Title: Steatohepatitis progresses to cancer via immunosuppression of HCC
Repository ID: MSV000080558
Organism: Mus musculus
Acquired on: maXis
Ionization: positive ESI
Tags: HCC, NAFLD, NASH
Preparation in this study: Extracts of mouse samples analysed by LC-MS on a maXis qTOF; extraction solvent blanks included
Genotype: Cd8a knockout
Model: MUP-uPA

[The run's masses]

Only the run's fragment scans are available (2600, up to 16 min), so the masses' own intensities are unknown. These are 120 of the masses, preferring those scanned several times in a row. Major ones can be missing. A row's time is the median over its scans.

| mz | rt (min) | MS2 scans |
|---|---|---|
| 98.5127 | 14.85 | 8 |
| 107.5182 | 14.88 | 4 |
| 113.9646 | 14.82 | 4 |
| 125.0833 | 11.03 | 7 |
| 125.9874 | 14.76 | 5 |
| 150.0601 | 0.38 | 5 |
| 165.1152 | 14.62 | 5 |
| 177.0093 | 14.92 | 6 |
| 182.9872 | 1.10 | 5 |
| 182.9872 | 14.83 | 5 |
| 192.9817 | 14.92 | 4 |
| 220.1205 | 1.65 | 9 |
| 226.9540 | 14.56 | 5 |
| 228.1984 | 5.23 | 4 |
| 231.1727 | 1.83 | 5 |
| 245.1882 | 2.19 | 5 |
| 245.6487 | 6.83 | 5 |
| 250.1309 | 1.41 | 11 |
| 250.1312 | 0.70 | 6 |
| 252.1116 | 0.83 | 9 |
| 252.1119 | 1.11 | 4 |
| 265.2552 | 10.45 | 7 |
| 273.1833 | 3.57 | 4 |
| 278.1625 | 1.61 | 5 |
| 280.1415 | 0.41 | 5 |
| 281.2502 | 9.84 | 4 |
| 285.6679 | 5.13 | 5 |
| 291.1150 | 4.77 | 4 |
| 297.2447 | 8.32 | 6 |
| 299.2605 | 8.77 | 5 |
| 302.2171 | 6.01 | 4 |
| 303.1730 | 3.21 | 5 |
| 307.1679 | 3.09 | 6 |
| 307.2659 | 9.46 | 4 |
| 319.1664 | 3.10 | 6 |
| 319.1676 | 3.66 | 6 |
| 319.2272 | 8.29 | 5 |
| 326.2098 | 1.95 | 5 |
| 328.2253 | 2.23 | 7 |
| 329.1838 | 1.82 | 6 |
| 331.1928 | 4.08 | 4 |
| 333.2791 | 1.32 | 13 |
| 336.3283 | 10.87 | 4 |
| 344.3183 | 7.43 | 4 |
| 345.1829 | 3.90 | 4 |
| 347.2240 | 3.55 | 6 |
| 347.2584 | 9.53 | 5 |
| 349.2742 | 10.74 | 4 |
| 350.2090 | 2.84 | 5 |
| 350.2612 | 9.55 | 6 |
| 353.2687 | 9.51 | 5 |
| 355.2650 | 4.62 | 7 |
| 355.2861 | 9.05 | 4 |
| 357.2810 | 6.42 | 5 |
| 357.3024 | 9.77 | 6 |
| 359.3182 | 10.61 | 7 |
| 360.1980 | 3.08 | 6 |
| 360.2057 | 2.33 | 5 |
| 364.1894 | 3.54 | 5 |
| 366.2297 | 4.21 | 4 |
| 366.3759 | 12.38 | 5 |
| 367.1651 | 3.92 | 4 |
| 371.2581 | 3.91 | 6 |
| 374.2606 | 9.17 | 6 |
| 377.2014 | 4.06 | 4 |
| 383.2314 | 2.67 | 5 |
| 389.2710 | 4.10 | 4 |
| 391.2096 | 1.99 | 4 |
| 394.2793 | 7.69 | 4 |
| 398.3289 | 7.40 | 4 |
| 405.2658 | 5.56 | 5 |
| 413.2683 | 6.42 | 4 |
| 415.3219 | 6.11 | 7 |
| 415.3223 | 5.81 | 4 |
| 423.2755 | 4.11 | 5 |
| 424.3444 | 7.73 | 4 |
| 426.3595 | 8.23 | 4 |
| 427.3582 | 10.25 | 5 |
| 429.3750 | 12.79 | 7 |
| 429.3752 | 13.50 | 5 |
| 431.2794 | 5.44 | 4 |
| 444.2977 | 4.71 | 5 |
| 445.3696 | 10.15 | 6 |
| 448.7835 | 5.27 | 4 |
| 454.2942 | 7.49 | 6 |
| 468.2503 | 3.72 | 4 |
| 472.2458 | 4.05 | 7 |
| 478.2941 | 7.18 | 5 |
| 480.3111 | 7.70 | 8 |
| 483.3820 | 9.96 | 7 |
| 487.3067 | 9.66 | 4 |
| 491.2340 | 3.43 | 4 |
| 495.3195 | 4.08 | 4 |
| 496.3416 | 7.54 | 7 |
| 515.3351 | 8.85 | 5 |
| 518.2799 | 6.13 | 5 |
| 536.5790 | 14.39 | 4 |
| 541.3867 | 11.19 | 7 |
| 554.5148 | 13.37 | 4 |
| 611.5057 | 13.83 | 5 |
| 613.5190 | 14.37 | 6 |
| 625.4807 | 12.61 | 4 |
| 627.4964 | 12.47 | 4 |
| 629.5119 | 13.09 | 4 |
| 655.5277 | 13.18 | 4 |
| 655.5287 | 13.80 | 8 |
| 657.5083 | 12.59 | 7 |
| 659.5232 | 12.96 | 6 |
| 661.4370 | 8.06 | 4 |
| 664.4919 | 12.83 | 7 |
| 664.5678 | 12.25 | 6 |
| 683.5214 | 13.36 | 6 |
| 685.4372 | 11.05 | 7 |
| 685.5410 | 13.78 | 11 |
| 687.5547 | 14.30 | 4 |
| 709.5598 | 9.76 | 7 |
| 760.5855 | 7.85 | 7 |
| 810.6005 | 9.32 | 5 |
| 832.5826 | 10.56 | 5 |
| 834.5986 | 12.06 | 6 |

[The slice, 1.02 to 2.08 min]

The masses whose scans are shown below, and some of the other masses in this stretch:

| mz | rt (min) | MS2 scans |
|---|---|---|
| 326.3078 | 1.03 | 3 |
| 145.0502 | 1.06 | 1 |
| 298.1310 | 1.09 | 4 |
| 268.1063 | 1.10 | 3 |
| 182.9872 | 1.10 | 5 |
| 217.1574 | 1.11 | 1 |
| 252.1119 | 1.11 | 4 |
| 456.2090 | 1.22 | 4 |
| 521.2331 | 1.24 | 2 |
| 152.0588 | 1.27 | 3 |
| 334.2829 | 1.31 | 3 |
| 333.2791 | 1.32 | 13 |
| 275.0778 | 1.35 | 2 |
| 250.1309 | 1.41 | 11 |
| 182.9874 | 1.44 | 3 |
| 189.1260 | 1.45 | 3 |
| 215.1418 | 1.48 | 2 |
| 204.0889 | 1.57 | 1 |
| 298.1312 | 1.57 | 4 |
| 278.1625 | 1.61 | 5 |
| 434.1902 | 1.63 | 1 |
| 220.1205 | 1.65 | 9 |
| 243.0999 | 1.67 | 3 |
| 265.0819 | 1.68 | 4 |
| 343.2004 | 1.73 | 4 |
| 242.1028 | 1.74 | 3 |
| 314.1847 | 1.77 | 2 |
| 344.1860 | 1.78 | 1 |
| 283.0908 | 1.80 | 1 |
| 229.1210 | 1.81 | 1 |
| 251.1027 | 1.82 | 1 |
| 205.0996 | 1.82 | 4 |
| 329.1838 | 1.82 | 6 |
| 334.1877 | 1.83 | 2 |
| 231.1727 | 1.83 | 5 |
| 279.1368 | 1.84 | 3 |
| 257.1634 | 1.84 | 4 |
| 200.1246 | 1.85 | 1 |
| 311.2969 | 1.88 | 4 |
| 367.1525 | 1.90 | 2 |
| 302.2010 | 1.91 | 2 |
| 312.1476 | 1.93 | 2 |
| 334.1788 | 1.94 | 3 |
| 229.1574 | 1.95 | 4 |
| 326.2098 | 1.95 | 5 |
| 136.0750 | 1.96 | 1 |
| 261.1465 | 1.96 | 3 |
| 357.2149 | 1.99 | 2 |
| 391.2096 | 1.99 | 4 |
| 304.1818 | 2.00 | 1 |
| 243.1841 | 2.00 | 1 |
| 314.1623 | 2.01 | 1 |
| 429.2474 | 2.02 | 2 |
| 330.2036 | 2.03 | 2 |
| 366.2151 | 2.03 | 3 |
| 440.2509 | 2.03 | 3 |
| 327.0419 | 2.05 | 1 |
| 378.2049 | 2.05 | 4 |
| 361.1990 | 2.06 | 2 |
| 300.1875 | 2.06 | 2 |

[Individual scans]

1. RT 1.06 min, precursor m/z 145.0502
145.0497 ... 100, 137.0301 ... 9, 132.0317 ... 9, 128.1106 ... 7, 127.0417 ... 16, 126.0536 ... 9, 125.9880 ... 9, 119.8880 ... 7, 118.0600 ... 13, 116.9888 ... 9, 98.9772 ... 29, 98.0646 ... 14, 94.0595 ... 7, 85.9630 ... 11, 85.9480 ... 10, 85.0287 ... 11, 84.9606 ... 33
Tentative composition C6H9O4+. The call may need more than this one scan.

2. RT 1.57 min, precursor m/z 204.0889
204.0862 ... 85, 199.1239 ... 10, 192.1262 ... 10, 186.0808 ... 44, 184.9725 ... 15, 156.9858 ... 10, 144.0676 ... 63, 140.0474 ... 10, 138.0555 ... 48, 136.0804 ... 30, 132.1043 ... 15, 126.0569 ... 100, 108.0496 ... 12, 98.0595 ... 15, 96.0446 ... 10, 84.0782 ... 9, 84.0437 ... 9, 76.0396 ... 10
Composition C8H14NO5+; not identified further. Possibly formed in the source. Much of the strong signal is not assigned to this ion.

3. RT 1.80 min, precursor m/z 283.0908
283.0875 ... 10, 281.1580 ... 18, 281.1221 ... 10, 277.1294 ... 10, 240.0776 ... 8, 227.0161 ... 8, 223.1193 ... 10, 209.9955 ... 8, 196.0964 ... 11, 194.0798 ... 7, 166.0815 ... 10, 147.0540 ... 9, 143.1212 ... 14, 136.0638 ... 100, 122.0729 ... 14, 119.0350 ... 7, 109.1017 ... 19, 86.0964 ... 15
Fragments with one fitting formula: 86.0964 C5H12N+. No confident formula. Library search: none.

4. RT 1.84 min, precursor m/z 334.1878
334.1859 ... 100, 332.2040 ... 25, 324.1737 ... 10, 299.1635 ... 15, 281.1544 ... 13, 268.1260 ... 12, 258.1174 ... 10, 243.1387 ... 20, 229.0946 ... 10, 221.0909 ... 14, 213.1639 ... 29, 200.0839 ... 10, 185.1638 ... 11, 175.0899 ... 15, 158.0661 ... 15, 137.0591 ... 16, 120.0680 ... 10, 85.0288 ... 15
Tentative composition C14H26N3O6+. The selected precursor is its M+2 isotope peak.

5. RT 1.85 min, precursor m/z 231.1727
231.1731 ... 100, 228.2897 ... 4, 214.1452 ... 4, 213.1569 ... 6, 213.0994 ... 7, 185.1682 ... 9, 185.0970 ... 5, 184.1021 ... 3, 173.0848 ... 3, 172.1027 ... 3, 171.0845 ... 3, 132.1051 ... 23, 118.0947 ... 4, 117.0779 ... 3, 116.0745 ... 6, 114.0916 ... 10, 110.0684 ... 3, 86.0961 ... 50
Fragments with one fitting formula: 86.0961 C5H12N+. No confident formula. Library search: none.

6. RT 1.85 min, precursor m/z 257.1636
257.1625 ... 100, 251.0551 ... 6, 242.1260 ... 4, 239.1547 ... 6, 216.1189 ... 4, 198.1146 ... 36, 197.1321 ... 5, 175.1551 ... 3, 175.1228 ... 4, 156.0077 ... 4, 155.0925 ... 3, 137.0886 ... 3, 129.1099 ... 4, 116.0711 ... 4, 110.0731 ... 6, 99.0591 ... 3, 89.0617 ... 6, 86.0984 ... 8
Likely formula C11H20N4O3 ([M+H]+, ion C11H21N4O3+). Confidence 0.85. Class: Carboxylic acids and derivatives. A better scan would help confirm this.
Peaks: m/z 116.0711 C5H10NO2+ (C6H11N3O lost); m/z 155.0925 C6H11N4O+ (C5H10O2 lost); m/z 175.1551 C7H19N4O+ (C4H2O2 lost); m/z 198.1146 C10H16NO3+ (CH5N3 lost); m/z 257.1625 precursor
Structure candidates for C11H20N4O3 [M+H]+, most likely first: 10% N=C(N)NCCCCC(=O)N1CCCC1C(=O)O (in silico); 90% not listed

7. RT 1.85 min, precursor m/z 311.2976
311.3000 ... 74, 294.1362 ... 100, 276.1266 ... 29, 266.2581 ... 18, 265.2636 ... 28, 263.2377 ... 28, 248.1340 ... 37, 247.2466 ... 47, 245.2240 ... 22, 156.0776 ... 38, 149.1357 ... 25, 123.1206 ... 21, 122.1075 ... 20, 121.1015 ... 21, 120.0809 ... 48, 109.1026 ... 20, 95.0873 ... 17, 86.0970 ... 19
Fragments with one fitting formula: 109.1026 C8H13+, 95.0873 C7H11+, 86.0970 C5H12N+. No confident formula. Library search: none.

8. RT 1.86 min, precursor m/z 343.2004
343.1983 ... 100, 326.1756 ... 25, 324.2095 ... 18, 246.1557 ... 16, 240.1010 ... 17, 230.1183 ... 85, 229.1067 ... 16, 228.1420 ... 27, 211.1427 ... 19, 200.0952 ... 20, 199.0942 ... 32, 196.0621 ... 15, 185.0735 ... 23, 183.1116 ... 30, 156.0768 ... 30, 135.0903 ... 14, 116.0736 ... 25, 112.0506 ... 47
Tentative composition C15H27N4O5+. A better scan would help confirm this. Confidence 0.77.
Peaks: m/z 112.0506 C4H6N3O+; m/z 135.0903 C8H11N2+; m/z 156.0768 C6H10N3O2+ (C9H17NO3 lost); m/z 183.1116 C9H15N2O2+ (C6H12N2O3 lost); m/z 196.0621 C9H10NO4+ (C6H17N3O lost); m/z 211.1427 C11H19N2O2+ (C4H8N2O3 lost); m/z 230.1183 C14H16NO2+; m/z 343.1983 precursor

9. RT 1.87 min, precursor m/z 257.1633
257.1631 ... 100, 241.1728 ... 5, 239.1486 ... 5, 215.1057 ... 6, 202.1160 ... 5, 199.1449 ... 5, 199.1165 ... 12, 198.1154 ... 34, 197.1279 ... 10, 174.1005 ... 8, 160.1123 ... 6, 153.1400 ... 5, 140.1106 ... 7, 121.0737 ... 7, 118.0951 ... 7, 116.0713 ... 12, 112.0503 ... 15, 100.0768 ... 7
Tentative composition C11H21N4O3+. A better scan would help confirm this.

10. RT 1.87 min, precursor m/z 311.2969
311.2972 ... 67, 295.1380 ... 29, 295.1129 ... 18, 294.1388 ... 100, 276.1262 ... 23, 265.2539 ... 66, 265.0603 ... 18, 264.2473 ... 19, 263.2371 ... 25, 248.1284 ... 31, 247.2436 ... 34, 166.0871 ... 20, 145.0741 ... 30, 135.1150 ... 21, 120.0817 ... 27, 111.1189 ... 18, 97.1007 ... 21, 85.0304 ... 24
Mass differences fit C2H6O to 265.2539. Fragments with one fitting formula: 97.1007 C7H13+. No confident formula. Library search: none.

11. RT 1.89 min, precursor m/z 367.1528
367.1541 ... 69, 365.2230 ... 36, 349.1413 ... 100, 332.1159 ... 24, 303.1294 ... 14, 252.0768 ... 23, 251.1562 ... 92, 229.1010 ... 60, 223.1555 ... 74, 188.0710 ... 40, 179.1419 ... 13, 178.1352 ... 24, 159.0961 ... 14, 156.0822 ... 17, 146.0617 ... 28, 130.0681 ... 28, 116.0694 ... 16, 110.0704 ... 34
Likely formula C17H22N2O7 ([M+H]+, ion C17H23N2O7+). A better scan would help confirm this. Confidence 0.75.
Peaks: m/z 116.0694 C5H10NO2+; m/z 146.0617 C9H8NO+; m/z 156.0822 C11H10N+; m/z 179.1419 C12H19O+ (C5H4N2O6 lost); m/z 188.0710 C11H10NO2+ (C6H13NO5 lost); m/z 229.1010 C6H17N2O7+ (C11H6 lost); m/z 332.1159 C17H18NO6+ (H2O + NH3 lost); m/z 349.1413 C17H21N2O6+ (H2O lost)
Structure candidates for C17H22N2O7 [M+H]+, most likely first: 30% 1-beta-D-Glucopyranosyl-L-tryptophan, NC(Cc1cn(C2OC(CO)C(O)C(O)C2O)c2ccccc12)C(=O)O; 70% not listed

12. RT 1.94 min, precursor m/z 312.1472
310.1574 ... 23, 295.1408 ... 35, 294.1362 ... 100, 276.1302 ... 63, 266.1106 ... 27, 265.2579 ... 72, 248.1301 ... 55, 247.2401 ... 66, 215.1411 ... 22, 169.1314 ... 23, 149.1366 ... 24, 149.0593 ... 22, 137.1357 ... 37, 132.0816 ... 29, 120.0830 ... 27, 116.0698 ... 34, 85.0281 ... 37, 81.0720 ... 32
Tentative composition C15H22NO6+. A better scan would help confirm this.

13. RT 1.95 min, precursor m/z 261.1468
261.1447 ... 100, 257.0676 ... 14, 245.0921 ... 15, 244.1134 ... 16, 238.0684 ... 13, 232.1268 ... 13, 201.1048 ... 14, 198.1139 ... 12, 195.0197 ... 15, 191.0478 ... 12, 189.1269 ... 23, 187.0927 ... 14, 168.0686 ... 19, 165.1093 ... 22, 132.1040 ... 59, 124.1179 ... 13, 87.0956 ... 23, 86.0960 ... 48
Composition C11H21N2O5+; not identified further. A better scan would help confirm this. Much of the strong signal is not assigned to this ion.

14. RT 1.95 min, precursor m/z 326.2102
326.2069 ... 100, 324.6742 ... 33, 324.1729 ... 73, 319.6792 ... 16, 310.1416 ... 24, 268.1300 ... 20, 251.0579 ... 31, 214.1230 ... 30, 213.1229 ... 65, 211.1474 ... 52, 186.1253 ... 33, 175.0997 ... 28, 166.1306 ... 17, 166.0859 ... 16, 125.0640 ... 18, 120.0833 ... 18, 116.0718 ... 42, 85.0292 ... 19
Composition C16H28N3O4+; not identified further. A better scan would help confirm this.

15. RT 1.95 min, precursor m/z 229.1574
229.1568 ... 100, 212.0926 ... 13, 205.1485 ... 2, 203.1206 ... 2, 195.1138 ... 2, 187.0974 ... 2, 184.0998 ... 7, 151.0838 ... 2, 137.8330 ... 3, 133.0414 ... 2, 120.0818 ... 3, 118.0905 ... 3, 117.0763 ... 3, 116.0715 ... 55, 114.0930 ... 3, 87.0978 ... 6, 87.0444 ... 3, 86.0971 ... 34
Likely formula C11H20N2O3 ([M+H]+, ion C11H21N2O3+). Confidence 0.84. Class: Carboxylic acids and derivatives. A better scan would help confirm this.
Peaks: m/z 86.0971 C5H12N+ (C6H9NO3 lost); m/z 87.0444 C4H7O2+ (C7H14N2O lost); m/z 114.0930 C6H12NO+ (C5H9NO2 lost); m/z 116.0715 C5H10NO2+ (C6H11NO lost); m/z 120.0818 C8H10N+; m/z 229.1568 precursor
Structure candidates for C11H20N2O3 [M+H]+, most likely first: 6% H-Ile-Pro-OH, CCC(C)C(N)C(=O)N1CCCC1C(=O)O; 5% Leucylproline, CC(C)CC(N)C(=O)N1CCCC1C(=O)O; 89% not listed

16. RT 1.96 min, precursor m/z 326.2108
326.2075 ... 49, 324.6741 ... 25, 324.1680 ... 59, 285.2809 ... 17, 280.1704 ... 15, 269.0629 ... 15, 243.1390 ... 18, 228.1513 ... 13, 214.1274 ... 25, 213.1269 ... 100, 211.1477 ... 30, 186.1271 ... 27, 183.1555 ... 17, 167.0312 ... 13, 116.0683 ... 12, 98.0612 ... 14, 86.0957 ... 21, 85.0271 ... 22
Composition C16H28N3O4+; not identified further. A better scan would help confirm this.

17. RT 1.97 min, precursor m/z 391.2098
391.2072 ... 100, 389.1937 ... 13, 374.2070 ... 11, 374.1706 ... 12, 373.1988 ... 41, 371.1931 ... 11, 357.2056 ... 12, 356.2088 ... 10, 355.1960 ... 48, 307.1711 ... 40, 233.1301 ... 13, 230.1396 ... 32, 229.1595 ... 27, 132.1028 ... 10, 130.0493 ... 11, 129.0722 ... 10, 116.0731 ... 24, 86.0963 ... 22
Likely formula C17H30N2O8 ([M+H]+, ion C17H31N2O8+). Confidence 0.89. Class: Carboxylic acids and derivatives. A better scan would help confirm this.
Peaks: m/z 86.0963 C5H12N+; m/z 130.0493 C5H8NO3+; m/z 132.1028 C6H14NO2+; m/z 229.1595 C16H21O+; m/z 230.1396 C11H20NO4+ (C6H11NO4 lost); m/z 307.1711 C14H27O7+ (C3H4N2O lost); m/z 373.1988 C17H29N2O7+ (H2O lost); m/z 391.2072 precursor

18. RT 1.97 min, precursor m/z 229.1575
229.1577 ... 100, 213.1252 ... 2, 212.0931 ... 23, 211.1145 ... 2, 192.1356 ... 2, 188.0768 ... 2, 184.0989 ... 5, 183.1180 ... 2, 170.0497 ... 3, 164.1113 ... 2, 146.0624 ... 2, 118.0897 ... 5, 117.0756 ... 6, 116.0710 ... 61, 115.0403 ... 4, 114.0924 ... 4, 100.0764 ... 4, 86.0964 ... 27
Fragments with one fitting formula: 116.0710 C5H10NO2+. No confident formula. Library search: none.

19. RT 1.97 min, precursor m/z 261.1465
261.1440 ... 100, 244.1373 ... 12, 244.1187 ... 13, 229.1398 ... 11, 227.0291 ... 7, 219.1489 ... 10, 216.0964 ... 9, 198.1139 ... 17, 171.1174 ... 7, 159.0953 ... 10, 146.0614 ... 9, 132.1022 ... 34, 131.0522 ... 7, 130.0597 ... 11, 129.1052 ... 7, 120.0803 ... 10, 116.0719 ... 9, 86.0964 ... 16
Composition C11H21N2O5+; not identified further. A better scan would help confirm this.

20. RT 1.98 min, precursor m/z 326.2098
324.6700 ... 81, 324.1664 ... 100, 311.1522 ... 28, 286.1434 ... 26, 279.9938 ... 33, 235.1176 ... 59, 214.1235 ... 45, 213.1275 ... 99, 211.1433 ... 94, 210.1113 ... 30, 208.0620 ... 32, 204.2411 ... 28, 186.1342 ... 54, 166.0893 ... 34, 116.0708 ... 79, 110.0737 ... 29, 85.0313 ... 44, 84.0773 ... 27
Composition C16H28N3O4+; not identified further. A better scan would help confirm this.

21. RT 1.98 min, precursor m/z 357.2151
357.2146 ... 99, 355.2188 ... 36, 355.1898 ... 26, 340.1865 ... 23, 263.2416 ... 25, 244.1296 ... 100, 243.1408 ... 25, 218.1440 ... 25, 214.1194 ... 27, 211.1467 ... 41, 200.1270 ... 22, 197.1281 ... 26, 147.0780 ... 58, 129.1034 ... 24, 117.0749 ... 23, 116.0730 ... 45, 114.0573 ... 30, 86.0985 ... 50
Tentative composition C16H29N4O5+. A better scan would help confirm this. Confidence 0.80.
Peaks: m/z 129.1034 C6H13N2O+; m/z 147.0780 C5H11N2O3+; m/z 197.1281 C10H17N2O2+ (C6H12N2O3 lost); m/z 200.1270 C10H18NO3+ (C6H11N3O2 lost); m/z 214.1194 C9H16N3O3+ (C7H13NO2 lost); m/z 244.1296 C10H18N3O4+ (C6H11NO lost); m/z 340.1865 C16H26N3O5+ (NH3 lost); m/z 357.2146 precursor
Structure candidates for C16H28N4O5 [M+H]+, most likely first: 14% Leu-Pro-Gln, CC(C)CC(N)C(=O)N1CCCC1C(=O)NC(CCC(N)=O)C(=O)O; 8% Ile-Pro-Gln, CCC(C)C(N)C(=O)N1CCCC1C(=O)NC(CCC(N)=O)C(=O)O; 6% Ile-Gln-Pro, CCC(C)C(N)C(=O)NC(CCC(N)=O)C(=O)N1CCCC1C(=O)O; 5% Leu-Gln-Pro, CC(C)CC(N)C(=O)NC(CCC(N)=O)C(=O)N1CCCC1C(=O)O; 67% not listed

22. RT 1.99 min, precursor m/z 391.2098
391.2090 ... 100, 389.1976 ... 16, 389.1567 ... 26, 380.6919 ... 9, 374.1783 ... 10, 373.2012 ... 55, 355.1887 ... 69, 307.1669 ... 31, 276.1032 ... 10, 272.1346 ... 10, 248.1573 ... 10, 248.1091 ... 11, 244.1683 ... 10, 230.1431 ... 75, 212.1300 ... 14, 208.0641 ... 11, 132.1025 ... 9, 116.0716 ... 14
Likely formula C17H30N2O8 ([M+H]+, ion C17H31N2O8+). A better scan would help confirm this. Confidence 0.74.
Peaks: m/z 116.0716 C5H10NO2+; m/z 132.1025 C6H14NO2+; m/z 244.1683 C16H22NO+; m/z 272.1346 C9H22NO8+ (C8H9N lost); m/z 307.1669 C16H23N2O4+; m/z 355.1887 C17H27N2O6+ (2 H2O lost); m/z 374.1783 C17H28NO8+ (NH3 lost); m/z 391.2090 precursor

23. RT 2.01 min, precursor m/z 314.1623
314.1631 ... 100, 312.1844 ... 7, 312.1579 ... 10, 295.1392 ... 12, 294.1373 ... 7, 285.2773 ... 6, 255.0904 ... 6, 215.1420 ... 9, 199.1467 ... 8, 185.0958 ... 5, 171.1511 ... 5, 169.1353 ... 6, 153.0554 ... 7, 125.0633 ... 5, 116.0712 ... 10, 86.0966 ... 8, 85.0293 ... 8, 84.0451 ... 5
Fragments with one fitting formula: 169.1353 C9H17N2O+, 116.0712 C5H10NO2+, 86.0966 C5H12N+, 85.0293 C4H5O2+, 84.0451 C4H6NO+. No confident formula. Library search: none.

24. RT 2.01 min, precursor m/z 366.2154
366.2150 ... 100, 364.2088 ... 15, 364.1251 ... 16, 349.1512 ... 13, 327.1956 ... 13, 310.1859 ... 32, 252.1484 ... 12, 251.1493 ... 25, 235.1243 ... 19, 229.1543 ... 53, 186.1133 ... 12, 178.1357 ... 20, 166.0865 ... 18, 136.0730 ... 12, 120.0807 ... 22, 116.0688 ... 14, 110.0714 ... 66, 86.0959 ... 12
Tentative composition C17H28N5O4+. Confidence 0.58.
Peaks: m/z 86.0959 C5H12N+; m/z 110.0714 C5H8N3+; m/z 120.0807 C8H10N+; m/z 166.0865 C9H12NO2+; m/z 186.1133 C9H16NO3+ (C8H12N4O lost); m/z 229.1543 C11H21N2O3+ (C6H7N3O lost); m/z 235.1243 C16H15N2+; m/z 251.1493 C12H19N4O2+ (C5H9NO2 lost); m/z 252.1484 C16H18N3+; m/z 310.1859 C14H24N5O3+ (C3H4O lost); m/z 366.2150 precursor
Structure candidates for C17H27N5O4 [M+H]+, most likely first: 14% CC(C)CC(NC(=O)C1CCCN1C(=O)C(N)Cc1cnc[nH]1)C(=O)O; 11% CCC(C)C(N)C(=O)NC(Cc1cnc[nH]1)C(=O)N1CCCC1C(=O)O; 10% CC(C)CC(NC(=O)C(N)Cc1cnc[nH]1)C(=O)N1CCCC1C(=O)O; 9% CCC(C)C(NC(=O)C(N)Cc1cnc[nH]1)C(=O)N1CCCC1C(=O)O; 3% CC(C)CC(N)C(=O)NC(Cc1cnc[nH]1)C(=O)N1CCCC1C(=O)O; 53% not listed

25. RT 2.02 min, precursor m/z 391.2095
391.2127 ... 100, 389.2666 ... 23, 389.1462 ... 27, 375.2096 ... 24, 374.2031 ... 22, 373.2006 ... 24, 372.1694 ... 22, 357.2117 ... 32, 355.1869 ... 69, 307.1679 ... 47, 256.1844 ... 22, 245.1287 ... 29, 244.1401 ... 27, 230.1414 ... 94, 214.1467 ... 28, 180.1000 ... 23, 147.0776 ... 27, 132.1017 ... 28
Mass differences fit 2 H2O to 355.1869. Tentative formulas, best first: C17H31N2O8+ 0.48. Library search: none.

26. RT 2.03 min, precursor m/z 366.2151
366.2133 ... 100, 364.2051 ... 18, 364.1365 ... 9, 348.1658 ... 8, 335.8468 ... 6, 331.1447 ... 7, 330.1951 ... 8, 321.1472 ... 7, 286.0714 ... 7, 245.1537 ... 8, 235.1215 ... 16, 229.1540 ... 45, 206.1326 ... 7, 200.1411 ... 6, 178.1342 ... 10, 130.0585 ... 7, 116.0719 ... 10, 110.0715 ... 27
Tentative composition C17H28N5O4+. Confidence 0.58.
Peaks: m/z 110.0715 C5H8N3+; m/z 116.0719 C5H10NO2+; m/z 178.1342 C10H16N3+ (C7H12N2O4 lost); m/z 229.1540 C11H21N2O3+ (C6H7N3O lost); m/z 330.1951 C17H24N5O2+ (2 H2O lost); m/z 366.2133 precursor
Structure candidates for C17H27N5O4 [M+H]+, most likely first: 21% CC(C)CC(NC(=O)C1CCCN1C(=O)C(N)Cc1cnc[nH]1)C(=O)O; 9% CCC(C)C(NC(=O)C1CCCN1C(=O)C(N)Cc1cnc[nH]1)C(=O)O; 6% CCC(C)C(N)C(=O)NC(Cc1cnc[nH]1)C(=O)N1CCCC1C(=O)O; 3% CC(C)CC(NC(=O)C(N)Cc1cnc[nH]1)C(=O)N1CCCC1C(=O)O; 3% COC(=O)C(NC(=O)C1CCCN1C(=O)C(N)Cc1cnc[nH]1)C(C)C (in silico); 58% not listed

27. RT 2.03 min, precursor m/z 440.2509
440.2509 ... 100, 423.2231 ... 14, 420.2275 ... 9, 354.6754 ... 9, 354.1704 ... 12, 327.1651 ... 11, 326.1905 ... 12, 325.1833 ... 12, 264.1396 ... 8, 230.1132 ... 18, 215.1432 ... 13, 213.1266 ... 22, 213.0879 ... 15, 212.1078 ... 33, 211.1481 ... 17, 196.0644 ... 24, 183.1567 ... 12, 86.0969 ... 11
Likely formula C20H33N5O6 ([M+H]+, ion C20H34N5O6+). A better scan would help confirm this. Confidence 0.77.
Peaks: m/z 86.0969 C5H12N+; m/z 211.1481 C16H19+; m/z 212.1078 C14H14NO+; m/z 213.0879 C9H13N2O4+; m/z 213.1266 C15H17O+; m/z 215.1432 C15H19O+; m/z 230.1132 C9H16N3O4+; m/z 264.1396 C18H18NO+; m/z 325.1833 C15H25N4O4+ (C5H9NO2 lost); m/z 327.1651 C14H23N4O5+ (C6H11NO lost); m/z 423.2231 C20H31N4O6+ (NH3 lost); m/z 440.2509 precursor

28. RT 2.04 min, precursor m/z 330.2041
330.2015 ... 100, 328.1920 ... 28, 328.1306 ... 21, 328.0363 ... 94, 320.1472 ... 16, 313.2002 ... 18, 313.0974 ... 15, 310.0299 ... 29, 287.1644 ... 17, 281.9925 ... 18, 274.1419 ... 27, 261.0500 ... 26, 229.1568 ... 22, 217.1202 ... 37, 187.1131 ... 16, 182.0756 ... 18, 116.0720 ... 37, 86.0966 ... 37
Tentative composition C15H28N3O5+. A better scan would help confirm this.

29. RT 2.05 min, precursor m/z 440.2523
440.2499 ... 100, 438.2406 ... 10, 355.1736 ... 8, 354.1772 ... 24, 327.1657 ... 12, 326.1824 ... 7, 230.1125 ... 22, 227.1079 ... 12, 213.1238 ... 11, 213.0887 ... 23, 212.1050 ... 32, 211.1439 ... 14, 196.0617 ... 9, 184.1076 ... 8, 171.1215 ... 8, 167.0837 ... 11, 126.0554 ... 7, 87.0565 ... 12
Likely formula C20H33N5O6 ([M+H]+, ion C20H34N5O6+). A better scan would help confirm this. Confidence 0.76.
Peaks: m/z 87.0565 C3H7N2O+; m/z 126.0554 C6H8NO2+; m/z 167.0837 C13H11+; m/z 184.1076 C8H14N3O2+; m/z 211.1439 C11H19N2O2+; m/z 213.1238 C10H17N2O3+; m/z 227.1079 C15H15O2+; m/z 230.1125 C9H16N3O4+; m/z 327.1657 C14H23N4O5+ (C6H11NO lost); m/z 440.2499 precursor

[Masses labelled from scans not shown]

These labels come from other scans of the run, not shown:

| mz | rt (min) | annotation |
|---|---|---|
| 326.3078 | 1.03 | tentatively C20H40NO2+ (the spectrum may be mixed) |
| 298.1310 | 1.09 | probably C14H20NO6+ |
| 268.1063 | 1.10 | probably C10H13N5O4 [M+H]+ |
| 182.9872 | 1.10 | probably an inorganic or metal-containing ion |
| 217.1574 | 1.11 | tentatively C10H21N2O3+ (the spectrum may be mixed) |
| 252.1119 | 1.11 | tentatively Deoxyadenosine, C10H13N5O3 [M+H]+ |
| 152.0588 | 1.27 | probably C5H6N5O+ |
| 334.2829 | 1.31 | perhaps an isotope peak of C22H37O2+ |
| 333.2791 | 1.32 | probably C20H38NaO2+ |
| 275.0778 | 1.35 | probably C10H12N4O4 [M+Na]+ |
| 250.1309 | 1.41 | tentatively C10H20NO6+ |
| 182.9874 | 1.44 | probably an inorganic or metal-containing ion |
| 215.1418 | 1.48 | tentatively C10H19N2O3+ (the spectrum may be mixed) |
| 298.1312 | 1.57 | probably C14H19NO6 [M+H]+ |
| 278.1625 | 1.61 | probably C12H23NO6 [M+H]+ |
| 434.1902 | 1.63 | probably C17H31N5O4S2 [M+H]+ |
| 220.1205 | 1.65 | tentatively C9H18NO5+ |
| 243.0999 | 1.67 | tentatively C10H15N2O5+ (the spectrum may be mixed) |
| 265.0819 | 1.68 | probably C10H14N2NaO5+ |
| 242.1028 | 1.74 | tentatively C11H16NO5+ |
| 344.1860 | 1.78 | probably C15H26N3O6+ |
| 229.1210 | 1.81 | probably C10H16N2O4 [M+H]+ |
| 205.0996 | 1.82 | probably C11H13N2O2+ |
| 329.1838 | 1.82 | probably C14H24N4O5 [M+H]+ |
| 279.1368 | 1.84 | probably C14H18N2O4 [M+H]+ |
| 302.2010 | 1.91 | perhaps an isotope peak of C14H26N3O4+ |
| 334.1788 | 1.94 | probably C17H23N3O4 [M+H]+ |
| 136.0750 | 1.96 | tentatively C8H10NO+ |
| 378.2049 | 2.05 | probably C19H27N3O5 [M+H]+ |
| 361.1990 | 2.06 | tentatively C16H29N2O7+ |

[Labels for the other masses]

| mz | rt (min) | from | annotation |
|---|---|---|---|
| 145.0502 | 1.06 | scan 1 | tentatively C6H9O4+ |
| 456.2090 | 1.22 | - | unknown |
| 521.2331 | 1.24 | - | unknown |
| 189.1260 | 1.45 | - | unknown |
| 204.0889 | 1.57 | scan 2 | probably C8H14NO5+ (the spectrum may be mixed) |
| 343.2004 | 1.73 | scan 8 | tentatively C15H27N4O5+ |
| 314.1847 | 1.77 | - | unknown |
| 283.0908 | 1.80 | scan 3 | unknown |
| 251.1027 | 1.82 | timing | probably [M+Na]+ of the molecule that gives 229.1210 (C10H16N2O4) |
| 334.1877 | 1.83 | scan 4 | perhaps an isotope peak of C14H26N3O6+ |
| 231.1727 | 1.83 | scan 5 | unknown |
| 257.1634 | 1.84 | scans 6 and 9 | probably C11H20N4O3 [M+H]+ |
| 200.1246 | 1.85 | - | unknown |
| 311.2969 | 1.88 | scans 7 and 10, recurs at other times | unknown (perhaps background, or a peak's tail) |
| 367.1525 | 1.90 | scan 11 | probably C17H22N2O7 [M+H]+ |
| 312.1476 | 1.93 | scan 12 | tentatively C15H22NO6+ |
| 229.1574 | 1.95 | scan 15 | probably C11H20N2O3 [M+H]+ |
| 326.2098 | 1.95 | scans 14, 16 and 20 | probably C16H28N3O4+ |
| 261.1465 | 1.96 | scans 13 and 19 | probably C11H21N2O5+ (the spectrum may be mixed) |
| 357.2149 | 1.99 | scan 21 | tentatively C16H29N4O5+ |
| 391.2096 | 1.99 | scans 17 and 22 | probably C17H30N2O8 [M+H]+ |
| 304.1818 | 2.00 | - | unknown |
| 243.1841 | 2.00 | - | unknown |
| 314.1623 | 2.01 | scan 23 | unknown |
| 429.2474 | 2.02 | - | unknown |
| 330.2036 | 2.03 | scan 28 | tentatively C15H28N3O5+ |
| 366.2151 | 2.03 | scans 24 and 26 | tentatively C17H28N5O4+ |
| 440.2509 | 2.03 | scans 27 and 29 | probably C20H33N5O6 [M+H]+ |
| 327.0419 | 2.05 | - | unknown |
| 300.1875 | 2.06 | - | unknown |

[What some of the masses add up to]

- At 1.81 min, 2 masses probably come from one molecule, C10H16N2O4: 229.1210 [M+H]+ and 251.1027 [M+Na]+.